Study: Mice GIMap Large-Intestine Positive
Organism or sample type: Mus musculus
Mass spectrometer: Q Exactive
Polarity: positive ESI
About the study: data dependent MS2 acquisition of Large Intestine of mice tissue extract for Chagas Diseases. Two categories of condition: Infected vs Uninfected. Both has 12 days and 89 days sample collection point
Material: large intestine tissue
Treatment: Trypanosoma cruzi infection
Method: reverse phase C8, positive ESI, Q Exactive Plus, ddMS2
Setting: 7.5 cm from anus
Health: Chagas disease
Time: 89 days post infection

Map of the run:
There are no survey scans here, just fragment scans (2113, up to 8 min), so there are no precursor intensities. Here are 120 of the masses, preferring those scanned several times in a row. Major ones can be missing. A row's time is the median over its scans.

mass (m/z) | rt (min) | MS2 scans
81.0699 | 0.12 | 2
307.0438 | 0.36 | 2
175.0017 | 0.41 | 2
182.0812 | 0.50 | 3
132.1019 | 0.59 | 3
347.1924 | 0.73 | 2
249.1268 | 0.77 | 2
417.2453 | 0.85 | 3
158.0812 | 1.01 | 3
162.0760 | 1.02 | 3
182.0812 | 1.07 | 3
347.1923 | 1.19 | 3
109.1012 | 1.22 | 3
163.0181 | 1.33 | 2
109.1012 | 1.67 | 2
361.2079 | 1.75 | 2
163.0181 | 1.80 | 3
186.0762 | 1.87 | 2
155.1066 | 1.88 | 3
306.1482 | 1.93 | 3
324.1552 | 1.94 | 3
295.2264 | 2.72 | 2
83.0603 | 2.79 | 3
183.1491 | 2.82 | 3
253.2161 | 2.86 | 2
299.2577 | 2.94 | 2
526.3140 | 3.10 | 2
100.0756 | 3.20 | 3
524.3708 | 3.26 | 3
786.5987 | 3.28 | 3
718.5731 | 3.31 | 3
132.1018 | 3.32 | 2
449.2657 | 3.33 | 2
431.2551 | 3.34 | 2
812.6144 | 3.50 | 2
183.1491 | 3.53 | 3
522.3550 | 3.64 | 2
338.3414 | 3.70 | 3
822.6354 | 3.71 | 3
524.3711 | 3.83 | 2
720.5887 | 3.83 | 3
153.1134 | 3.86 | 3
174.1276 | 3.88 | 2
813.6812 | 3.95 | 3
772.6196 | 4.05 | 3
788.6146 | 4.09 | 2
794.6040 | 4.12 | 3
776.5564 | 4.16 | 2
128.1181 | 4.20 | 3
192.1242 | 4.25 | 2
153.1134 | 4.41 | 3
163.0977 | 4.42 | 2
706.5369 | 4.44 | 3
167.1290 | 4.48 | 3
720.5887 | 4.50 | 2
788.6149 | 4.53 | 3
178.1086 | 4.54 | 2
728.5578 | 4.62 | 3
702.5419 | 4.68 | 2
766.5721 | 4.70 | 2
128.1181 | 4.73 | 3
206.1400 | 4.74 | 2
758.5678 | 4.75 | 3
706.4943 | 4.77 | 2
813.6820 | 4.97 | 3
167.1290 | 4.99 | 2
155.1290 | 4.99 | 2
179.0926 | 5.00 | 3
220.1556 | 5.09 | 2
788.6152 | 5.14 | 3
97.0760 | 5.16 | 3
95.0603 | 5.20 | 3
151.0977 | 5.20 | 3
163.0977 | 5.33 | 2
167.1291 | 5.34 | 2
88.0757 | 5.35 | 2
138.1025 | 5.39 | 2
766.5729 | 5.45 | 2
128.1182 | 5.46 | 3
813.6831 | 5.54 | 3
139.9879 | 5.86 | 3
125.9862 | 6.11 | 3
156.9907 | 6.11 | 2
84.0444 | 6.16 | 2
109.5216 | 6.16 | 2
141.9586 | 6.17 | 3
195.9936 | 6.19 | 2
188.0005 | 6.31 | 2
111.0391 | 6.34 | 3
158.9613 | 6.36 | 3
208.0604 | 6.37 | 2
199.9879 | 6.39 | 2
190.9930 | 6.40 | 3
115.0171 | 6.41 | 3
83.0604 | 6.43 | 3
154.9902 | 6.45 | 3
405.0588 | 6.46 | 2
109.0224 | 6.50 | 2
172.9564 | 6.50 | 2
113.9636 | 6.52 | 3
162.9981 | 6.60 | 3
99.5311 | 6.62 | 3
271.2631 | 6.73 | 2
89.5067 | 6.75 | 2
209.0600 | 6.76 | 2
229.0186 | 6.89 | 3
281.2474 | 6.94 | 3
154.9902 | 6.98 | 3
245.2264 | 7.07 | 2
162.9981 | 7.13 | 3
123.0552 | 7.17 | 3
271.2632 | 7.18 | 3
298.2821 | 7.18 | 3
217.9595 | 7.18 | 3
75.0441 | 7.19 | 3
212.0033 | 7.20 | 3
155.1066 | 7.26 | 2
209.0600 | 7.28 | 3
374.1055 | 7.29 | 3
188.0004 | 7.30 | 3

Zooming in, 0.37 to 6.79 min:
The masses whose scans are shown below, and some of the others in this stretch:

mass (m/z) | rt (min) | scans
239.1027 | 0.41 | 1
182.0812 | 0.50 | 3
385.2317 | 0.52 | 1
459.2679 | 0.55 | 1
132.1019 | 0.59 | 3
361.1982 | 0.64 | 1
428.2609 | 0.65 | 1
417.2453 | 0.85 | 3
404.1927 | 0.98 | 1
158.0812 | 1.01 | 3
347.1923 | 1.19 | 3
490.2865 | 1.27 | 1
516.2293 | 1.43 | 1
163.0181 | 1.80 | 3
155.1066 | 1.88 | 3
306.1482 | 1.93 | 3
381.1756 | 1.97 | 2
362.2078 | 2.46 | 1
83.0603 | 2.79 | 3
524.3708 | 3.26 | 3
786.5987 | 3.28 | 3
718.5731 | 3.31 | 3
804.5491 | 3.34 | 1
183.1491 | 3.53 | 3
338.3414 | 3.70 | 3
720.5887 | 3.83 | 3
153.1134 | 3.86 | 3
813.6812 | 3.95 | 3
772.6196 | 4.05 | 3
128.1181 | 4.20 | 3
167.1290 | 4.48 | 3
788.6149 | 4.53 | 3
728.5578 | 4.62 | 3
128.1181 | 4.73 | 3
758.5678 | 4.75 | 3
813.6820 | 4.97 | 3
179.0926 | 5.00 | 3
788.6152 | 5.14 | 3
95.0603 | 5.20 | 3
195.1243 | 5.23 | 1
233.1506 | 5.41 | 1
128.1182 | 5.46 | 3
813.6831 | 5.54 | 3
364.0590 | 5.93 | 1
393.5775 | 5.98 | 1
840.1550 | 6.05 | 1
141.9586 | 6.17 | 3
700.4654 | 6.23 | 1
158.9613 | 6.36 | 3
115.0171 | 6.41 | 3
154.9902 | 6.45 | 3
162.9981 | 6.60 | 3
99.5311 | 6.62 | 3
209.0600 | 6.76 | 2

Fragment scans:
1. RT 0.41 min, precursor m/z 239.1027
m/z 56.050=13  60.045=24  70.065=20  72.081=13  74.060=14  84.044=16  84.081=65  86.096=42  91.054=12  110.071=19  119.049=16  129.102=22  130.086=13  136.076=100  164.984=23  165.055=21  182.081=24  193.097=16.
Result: Likely Gly-Tyr, NCC(=O)NC(Cc1ccc(O)cc1)C(=O)O or a close isomer (C11H14N2O4, [M+H]+).
Peaks:
193.097 C10H13N2O2+ loss of CH2O2
182.081 C9H12NO3+ loss of C2H3NO
165.055 C9H9O3+ loss of C2H6N2O
136.076 C8H10NO+
130.086 C6H12NO2+
119.049 C8H7O+
91.054 C7H7+
86.096 C5H12N+
84.081 C5H10N+
84.044 C4H6NO+
74.060 C3H8NO+
72.081 C4H10N+
70.065 C4H8N+
60.045 C2H6NO+
56.050 C3H6N+

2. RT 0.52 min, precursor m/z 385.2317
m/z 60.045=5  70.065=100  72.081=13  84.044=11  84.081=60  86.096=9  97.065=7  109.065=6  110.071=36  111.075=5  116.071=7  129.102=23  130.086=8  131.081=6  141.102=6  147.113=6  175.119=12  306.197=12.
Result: Low-mass fragments fit 147.113 C6H15N2O2+, 141.102 C7H13N2O+, 131.081 C5H11N2O2+, 130.086 C6H12NO2+, 129.102 C6H13N2O+, 116.071 C5H10NO2+, 110.071 C5H8N3+, 109.065 C7H9O+, 97.065 C6H9O+, 86.096 C5H12N+, 84.081 C5H10N+, 84.044 C4H6NO+, 72.081 C4H10N+, 70.065 C4H8N+, 60.045 C2H6NO+. No formula scored well. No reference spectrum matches.

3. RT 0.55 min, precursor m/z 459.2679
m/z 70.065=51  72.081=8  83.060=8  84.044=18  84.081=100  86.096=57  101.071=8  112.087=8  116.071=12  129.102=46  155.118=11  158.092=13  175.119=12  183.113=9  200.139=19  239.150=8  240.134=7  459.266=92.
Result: C18H35N8O6+; most likely C18H34N8O6 as [M+H]+. No structure assigned. This scan alone may not settle the call.
Possible structures for C18H34N8O6 [M+H]+ (probability):
CC(C)CC(NC(=O)C(N)CC(N)=O)C(=O)NCC(=O)NC(CCCNC(=N)N)C(=O)O (in silico): 0.10
other: 0.90
Peaks:
459.266 C18H35N8O6+ (precursor)
240.134 C11H18N3O3+
239.150 C11H19N4O2+
200.139 C9H18N3O2+
183.113 C9H15N2O2+
175.119 C6H15N4O2+
158.092 C6H12N3O2+
155.118 C8H15N2O+
129.102 C6H13N2O+
116.071 C5H10NO2+
112.087 C5H10N3+
101.071 C4H9N2O+
86.096 C5H12N+
84.081 C5H10N+
84.044 C4H6NO+
83.060 C4H7N2+
72.081 C4H10N+
70.065 C4H8N+

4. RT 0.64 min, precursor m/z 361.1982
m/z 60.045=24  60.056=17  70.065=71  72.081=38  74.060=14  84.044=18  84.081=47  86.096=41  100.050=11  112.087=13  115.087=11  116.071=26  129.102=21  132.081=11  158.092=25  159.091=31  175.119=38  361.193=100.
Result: Formula candidates: C17H25N6O3+, score 0.65. The first would be C17H24N6O3 as [M+H]+. If C17H25N6O3+: fragments: 175.119 C6H15N4O2+, 159.091 C10H11N2+, 158.092 C6H12N3O2+, 132.081 C9H10N+, 129.102 C6H13N2O+, 116.071 C5H10NO2+, 115.087 C5H11N2O+, 112.087 C5H10N3+, 100.050 C3H6N3O+, 86.096 C5H12N+, 84.081 C5H10N+, 84.044 C4H6NO+, 74.060 C3H8NO+, 72.081 C4H10N+, 70.065 C4H8N+, 60.045 C2H6NO+. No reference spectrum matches.

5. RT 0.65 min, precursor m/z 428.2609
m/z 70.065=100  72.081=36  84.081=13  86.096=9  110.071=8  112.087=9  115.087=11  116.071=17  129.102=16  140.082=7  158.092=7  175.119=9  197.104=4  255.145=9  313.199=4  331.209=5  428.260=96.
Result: C18H34N7O5+; most likely C18H33N7O5 as [M+H]+. No structure assigned.
Possible structures for C18H33N7O5 [M+H]+ (probability):
CC(C)C(N)C(=O)NCC(=O)NC(CCCNC(=N)N)C(=O)N1CCCC1C(=O)O (in silico): 0.10
other: 0.90
Peaks:
428.260 C18H34N7O5+ (precursor)
331.209 C13H27N6O4+ loss of C5H7NO
313.199 C13H25N6O3+
255.145 C11H19N4O3+
197.104 C8H13N4O2+
175.119 C6H15N4O2+
158.092 C6H12N3O2+
140.082 C6H10N3O+
129.102 C6H13N2O+
116.071 C5H10NO2+
115.087 C5H11N2O+
112.087 C5H10N3+
110.071 C5H8N3+
86.096 C5H12N+
84.081 C5H10N+
72.081 C4H10N+
70.065 C4H8N+

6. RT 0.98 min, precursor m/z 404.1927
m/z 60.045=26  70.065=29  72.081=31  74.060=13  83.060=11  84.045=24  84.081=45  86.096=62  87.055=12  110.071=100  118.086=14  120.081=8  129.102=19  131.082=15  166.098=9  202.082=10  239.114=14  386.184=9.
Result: Tentatively CC(O)C(NC(=O)C(N)Cc1cnc[nH]1)C(=O)NC(Cc1ccccc1)C(=O)O or a related isomer (C19H25N5O5, [M+H]+).
Peaks:
239.114 C10H15N4O3+
202.082 C7H12N3O4+
166.098 C8H12N3O+
131.082 C5H11N2O2+
129.102 C6H13N2O+
120.081 C8H10N+
118.086 C5H12NO2+
110.071 C5H8N3+
87.055 C3H7N2O+
86.096 C5H12N+
84.081 C5H10N+
84.045 C4H6NO+
83.060 C4H7N2+
74.060 C3H8NO+
72.081 C4H10N+
70.065 C4H8N+
60.045 C2H6NO+

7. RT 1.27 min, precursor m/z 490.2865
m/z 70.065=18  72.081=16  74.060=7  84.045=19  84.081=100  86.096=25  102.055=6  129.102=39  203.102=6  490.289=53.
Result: Tentative composition C21H40N5O8+.
Peaks:
490.289 C21H40N5O8+ (precursor)
129.102 C6H13N2O+
102.055 C4H8NO2+
86.096 C5H12N+
84.081 C5H10N+
84.045 C4H6NO+
74.060 C3H8NO+
72.081 C4H10N+
70.065 C4H8N+

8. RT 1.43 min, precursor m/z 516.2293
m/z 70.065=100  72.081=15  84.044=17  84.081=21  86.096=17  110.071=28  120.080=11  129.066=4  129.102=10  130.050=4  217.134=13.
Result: Low-mass fragments fit 129.102 C6H13N2O+, 120.080 C8H10N+, 110.071 C5H8N3+, 86.096 C5H12N+, 84.081 C5H10N+, 84.044 C4H6NO+, 72.081 C4H10N+, 70.065 C4H8N+. Formula candidates: C21H34N5O10+, score 0.23. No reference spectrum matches.

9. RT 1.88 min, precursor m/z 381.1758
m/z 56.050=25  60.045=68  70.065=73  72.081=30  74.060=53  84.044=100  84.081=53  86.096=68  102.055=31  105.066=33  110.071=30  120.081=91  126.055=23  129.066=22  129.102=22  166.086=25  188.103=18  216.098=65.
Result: C17H25N4O6+; most likely C17H24N4O6 as [M+H]+. No structure assigned.
Possible structures for C17H24N4O6 [M+H]+ (probability):
Gln-Phe-Ser, NC(=O)CCC(N)C(=O)NC(Cc1ccccc1)C(=O)NC(CO)C(=O)O: 0.09
CC(NC(=O)CN)C(=O)NC(Cc1ccccc1)C(=O)NC(CO)C(=O)O (in silico): 0.04
other: 0.87
Peaks:
216.098 C8H14N3O4+
188.103 C7H14N3O3+
166.086 C9H12NO2+
129.102 C6H13N2O+
129.066 C5H9N2O2+
126.055 C6H8NO2+
120.081 C8H10N+
110.071 C5H8N3+
105.066 C3H9N2O2+
102.055 C4H8NO2+
86.096 C5H12N+
84.081 C5H10N+
84.044 C4H6NO+
74.060 C3H8NO+
72.081 C4H10N+
70.065 C4H8N+
60.045 C2H6NO+
56.050 C3H6N+

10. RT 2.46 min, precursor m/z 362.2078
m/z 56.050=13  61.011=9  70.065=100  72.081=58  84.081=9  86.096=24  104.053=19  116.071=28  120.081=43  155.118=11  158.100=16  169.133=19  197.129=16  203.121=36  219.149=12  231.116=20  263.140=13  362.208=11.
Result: Low-mass fragments fit 169.133 C9H17N2O+, 155.118 C8H15N2O+, 120.081 C8H10N+, 116.071 C5H10NO2+, 86.096 C5H12N+, 84.081 C5H10N+, 72.081 C4H10N+, 70.065 C4H8N+, 56.050 C3H6N+. Formula candidates: C19H28N3O4+, score 0.10. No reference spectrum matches.

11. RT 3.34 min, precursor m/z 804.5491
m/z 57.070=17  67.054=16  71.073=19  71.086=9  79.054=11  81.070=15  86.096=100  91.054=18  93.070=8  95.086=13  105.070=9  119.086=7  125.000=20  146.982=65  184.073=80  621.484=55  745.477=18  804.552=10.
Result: C44H80NNaO8P+; most likely C44H80NO8P as [M+Na]+. No structure assigned.
Peaks:
804.552 C44H80NNaO8P+ (precursor)
745.477 C41H71NaO8P+ loss of C3H9N
146.982 C2H5NaO4P+
119.086 C9H11+
105.070 C8H9+
95.086 C7H11+
93.070 C7H9+
91.054 C7H7+
86.096 C5H12N+
81.070 C6H9+
79.054 C6H7+
71.086 C5H11+
67.054 C5H7+
57.070 C4H9+

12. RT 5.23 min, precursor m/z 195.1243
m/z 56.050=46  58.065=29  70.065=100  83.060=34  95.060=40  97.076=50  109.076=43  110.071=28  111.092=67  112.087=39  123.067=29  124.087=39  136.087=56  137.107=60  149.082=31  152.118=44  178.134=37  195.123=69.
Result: Tentative composition C9H15N4O+. This ion alone may not settle the call.
Peaks:
195.123 C9H15N4O+ (precursor)
152.118 C8H14N3+ loss of HNCO
149.082 C7H9N4+ loss of C2H6O
137.107 C8H13N2+ loss of CH2N2O
136.087 C7H10N3+ loss of C2H5NO
124.087 C6H10N3+ loss of C3H5NO
123.067 C5H7N4+ loss of C4H8O
112.087 C5H10N3+ loss of C4H5NO
111.092 C6H11N2+ loss of C3H4N2O
110.071 C5H8N3+ loss of C4H7NO
109.076 C6H9N2+ loss of C3H6N2O
97.076 C5H9N2+ loss of C4H6N2O
95.060 C5H7N2+
83.060 C4H7N2+
70.065 C4H8N+
58.065 C3H8N+
56.050 C3H6N+

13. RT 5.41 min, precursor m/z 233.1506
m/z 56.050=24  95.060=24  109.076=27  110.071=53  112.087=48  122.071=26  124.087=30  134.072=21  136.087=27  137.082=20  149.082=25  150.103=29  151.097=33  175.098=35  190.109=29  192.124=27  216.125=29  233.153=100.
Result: Neutral losses: NH3 to 216.125. Formula candidates: C11H17N6+, score 0.75. If C11H17N6+: fragments: 216.125 C11H14N5+, 192.124 C9H14N5+, 190.109 C9H12N5+, 175.098 C9H11N4+, 151.097 C7H11N4+, 150.103 C8H12N3+, 149.082 C7H9N4+, 137.082 C6H9N4+, 136.087 C7H10N3+, 134.072 C7H8N3+, 124.087 C6H10N3+, 122.071 C6H8N3+, 112.087 C5H10N3+, 110.071 C5H8N3+, 109.076 C6H9N2+, 95.060 C5H7N2+, 56.050 C3H6N+. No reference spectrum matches.

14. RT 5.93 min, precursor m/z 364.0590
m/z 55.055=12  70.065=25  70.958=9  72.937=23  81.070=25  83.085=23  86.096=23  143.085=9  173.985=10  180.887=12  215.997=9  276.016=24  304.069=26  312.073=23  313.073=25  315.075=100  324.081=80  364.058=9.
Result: Low-mass fragments fit 143.085 C11H11+, 86.096 C5H12N+, 83.085 C6H11+, 81.070 C6H9+, 70.065 C4H8N+, 55.055 C4H7+. No formula scored well. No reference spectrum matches.

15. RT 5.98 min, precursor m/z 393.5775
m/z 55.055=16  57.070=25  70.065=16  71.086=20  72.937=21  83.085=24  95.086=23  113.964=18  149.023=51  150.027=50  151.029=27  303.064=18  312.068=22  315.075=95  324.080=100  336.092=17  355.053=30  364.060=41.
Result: Low-mass fragments fit 95.086 C7H11+, 83.085 C6H11+, 71.086 C5H11+, 70.065 C4H8N+, 57.070 C4H9+, 55.055 C4H7+. No formula scored well. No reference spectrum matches.

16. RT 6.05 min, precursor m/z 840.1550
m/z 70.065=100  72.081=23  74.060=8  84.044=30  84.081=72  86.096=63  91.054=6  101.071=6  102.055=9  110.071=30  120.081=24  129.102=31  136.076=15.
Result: Low-mass fragments fit 136.076 C8H10NO+, 129.102 C6H13N2O+, 120.081 C8H10N+, 110.071 C5H8N3+, 102.055 C4H8NO2+, 101.071 C4H9N2O+, 91.054 C7H7+, 86.096 C5H12N+, 84.081 C5H10N+, 84.044 C4H6NO+, 74.060 C3H8NO+, 72.081 C4H10N+, 70.065 C4H8N+. No formula scored well. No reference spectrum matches.

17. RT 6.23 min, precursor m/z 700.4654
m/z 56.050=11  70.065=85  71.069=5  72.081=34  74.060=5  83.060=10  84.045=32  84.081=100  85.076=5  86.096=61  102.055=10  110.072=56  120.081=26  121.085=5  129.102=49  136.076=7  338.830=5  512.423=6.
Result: Low-mass fragments fit 136.076 C8H10NO+, 129.102 C6H13N2O+, 120.081 C8H10N+, 110.072 C5H8N3+, 102.055 C4H8NO2+, 86.096 C5H12N+, 84.081 C5H10N+, 84.045 C4H6NO+, 83.060 C4H7N2+, 72.081 C4H10N+, 70.065 C4H8N+, 56.050 C3H6N+. No formula scored well. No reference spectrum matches.

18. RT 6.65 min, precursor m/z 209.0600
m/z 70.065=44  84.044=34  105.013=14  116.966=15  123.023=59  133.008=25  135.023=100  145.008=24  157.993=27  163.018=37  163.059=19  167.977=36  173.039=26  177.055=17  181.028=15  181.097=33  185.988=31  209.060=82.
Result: Neutral losses: C2H4 to 181.028, 2 H2O to 173.039, C2H6O to 163.018. Low-mass fragments fit 84.044 C4H6NO+, 70.065 C4H8N+. No formula scored well. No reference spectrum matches.

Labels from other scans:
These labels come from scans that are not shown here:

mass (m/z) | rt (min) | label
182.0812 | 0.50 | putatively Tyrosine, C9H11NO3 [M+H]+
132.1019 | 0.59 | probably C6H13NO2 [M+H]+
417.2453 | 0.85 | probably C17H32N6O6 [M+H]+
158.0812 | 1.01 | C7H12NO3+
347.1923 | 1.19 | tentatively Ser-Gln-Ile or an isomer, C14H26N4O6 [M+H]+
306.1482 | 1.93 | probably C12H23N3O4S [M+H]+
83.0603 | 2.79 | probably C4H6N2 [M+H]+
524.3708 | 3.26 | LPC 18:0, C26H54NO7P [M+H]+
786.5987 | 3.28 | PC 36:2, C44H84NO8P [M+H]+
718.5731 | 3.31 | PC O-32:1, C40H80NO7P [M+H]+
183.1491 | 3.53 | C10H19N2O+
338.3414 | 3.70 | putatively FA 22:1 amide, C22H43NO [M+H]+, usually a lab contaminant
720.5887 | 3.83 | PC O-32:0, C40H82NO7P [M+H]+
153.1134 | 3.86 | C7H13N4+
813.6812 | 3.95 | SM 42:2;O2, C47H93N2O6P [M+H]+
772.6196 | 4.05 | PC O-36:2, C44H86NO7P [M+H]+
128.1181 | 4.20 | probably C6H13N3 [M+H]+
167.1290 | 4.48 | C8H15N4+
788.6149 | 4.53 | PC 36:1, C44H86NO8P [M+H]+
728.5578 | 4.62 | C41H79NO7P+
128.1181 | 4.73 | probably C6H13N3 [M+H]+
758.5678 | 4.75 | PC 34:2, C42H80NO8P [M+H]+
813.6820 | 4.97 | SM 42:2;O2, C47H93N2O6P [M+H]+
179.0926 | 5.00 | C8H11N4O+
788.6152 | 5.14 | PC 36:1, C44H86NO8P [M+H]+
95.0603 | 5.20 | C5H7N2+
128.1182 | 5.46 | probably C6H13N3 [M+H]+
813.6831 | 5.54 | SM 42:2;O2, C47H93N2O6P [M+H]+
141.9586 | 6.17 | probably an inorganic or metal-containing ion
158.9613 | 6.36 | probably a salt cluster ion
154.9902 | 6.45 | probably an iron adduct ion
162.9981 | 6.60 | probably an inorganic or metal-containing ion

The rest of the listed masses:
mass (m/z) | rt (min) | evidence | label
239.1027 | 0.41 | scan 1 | likely Gly-Tyr or an isomer, C11H14N2O4 [M+H]+
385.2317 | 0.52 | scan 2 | unassigned
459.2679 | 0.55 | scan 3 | probably C18H34N8O6 [M+H]+
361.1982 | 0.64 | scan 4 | unassigned
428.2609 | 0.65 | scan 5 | probably C18H33N7O5 [M+H]+
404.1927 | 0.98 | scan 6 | tentatively CC(O)C(NC(=O)C(N)Cc1cnc[nH]1)C(=O)NC(Cc1ccccc1)C(=O)O or an isomer, C19H25N5O5 [M+H]+
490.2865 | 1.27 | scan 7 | tentatively C21H40N5O8+
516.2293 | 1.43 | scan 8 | unassigned
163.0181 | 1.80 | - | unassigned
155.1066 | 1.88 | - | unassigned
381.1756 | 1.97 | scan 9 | probably C17H24N4O6 [M+H]+
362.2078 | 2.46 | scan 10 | unassigned
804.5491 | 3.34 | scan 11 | probably C44H80NO8P [M+Na]+
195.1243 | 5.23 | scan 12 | tentatively C9H15N4O+
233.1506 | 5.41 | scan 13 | unassigned
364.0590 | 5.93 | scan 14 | unassigned
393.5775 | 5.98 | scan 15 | unassigned
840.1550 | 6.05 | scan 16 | unassigned
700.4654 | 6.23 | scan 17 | unassigned
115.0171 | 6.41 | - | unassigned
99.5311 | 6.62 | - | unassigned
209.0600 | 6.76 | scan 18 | unassigned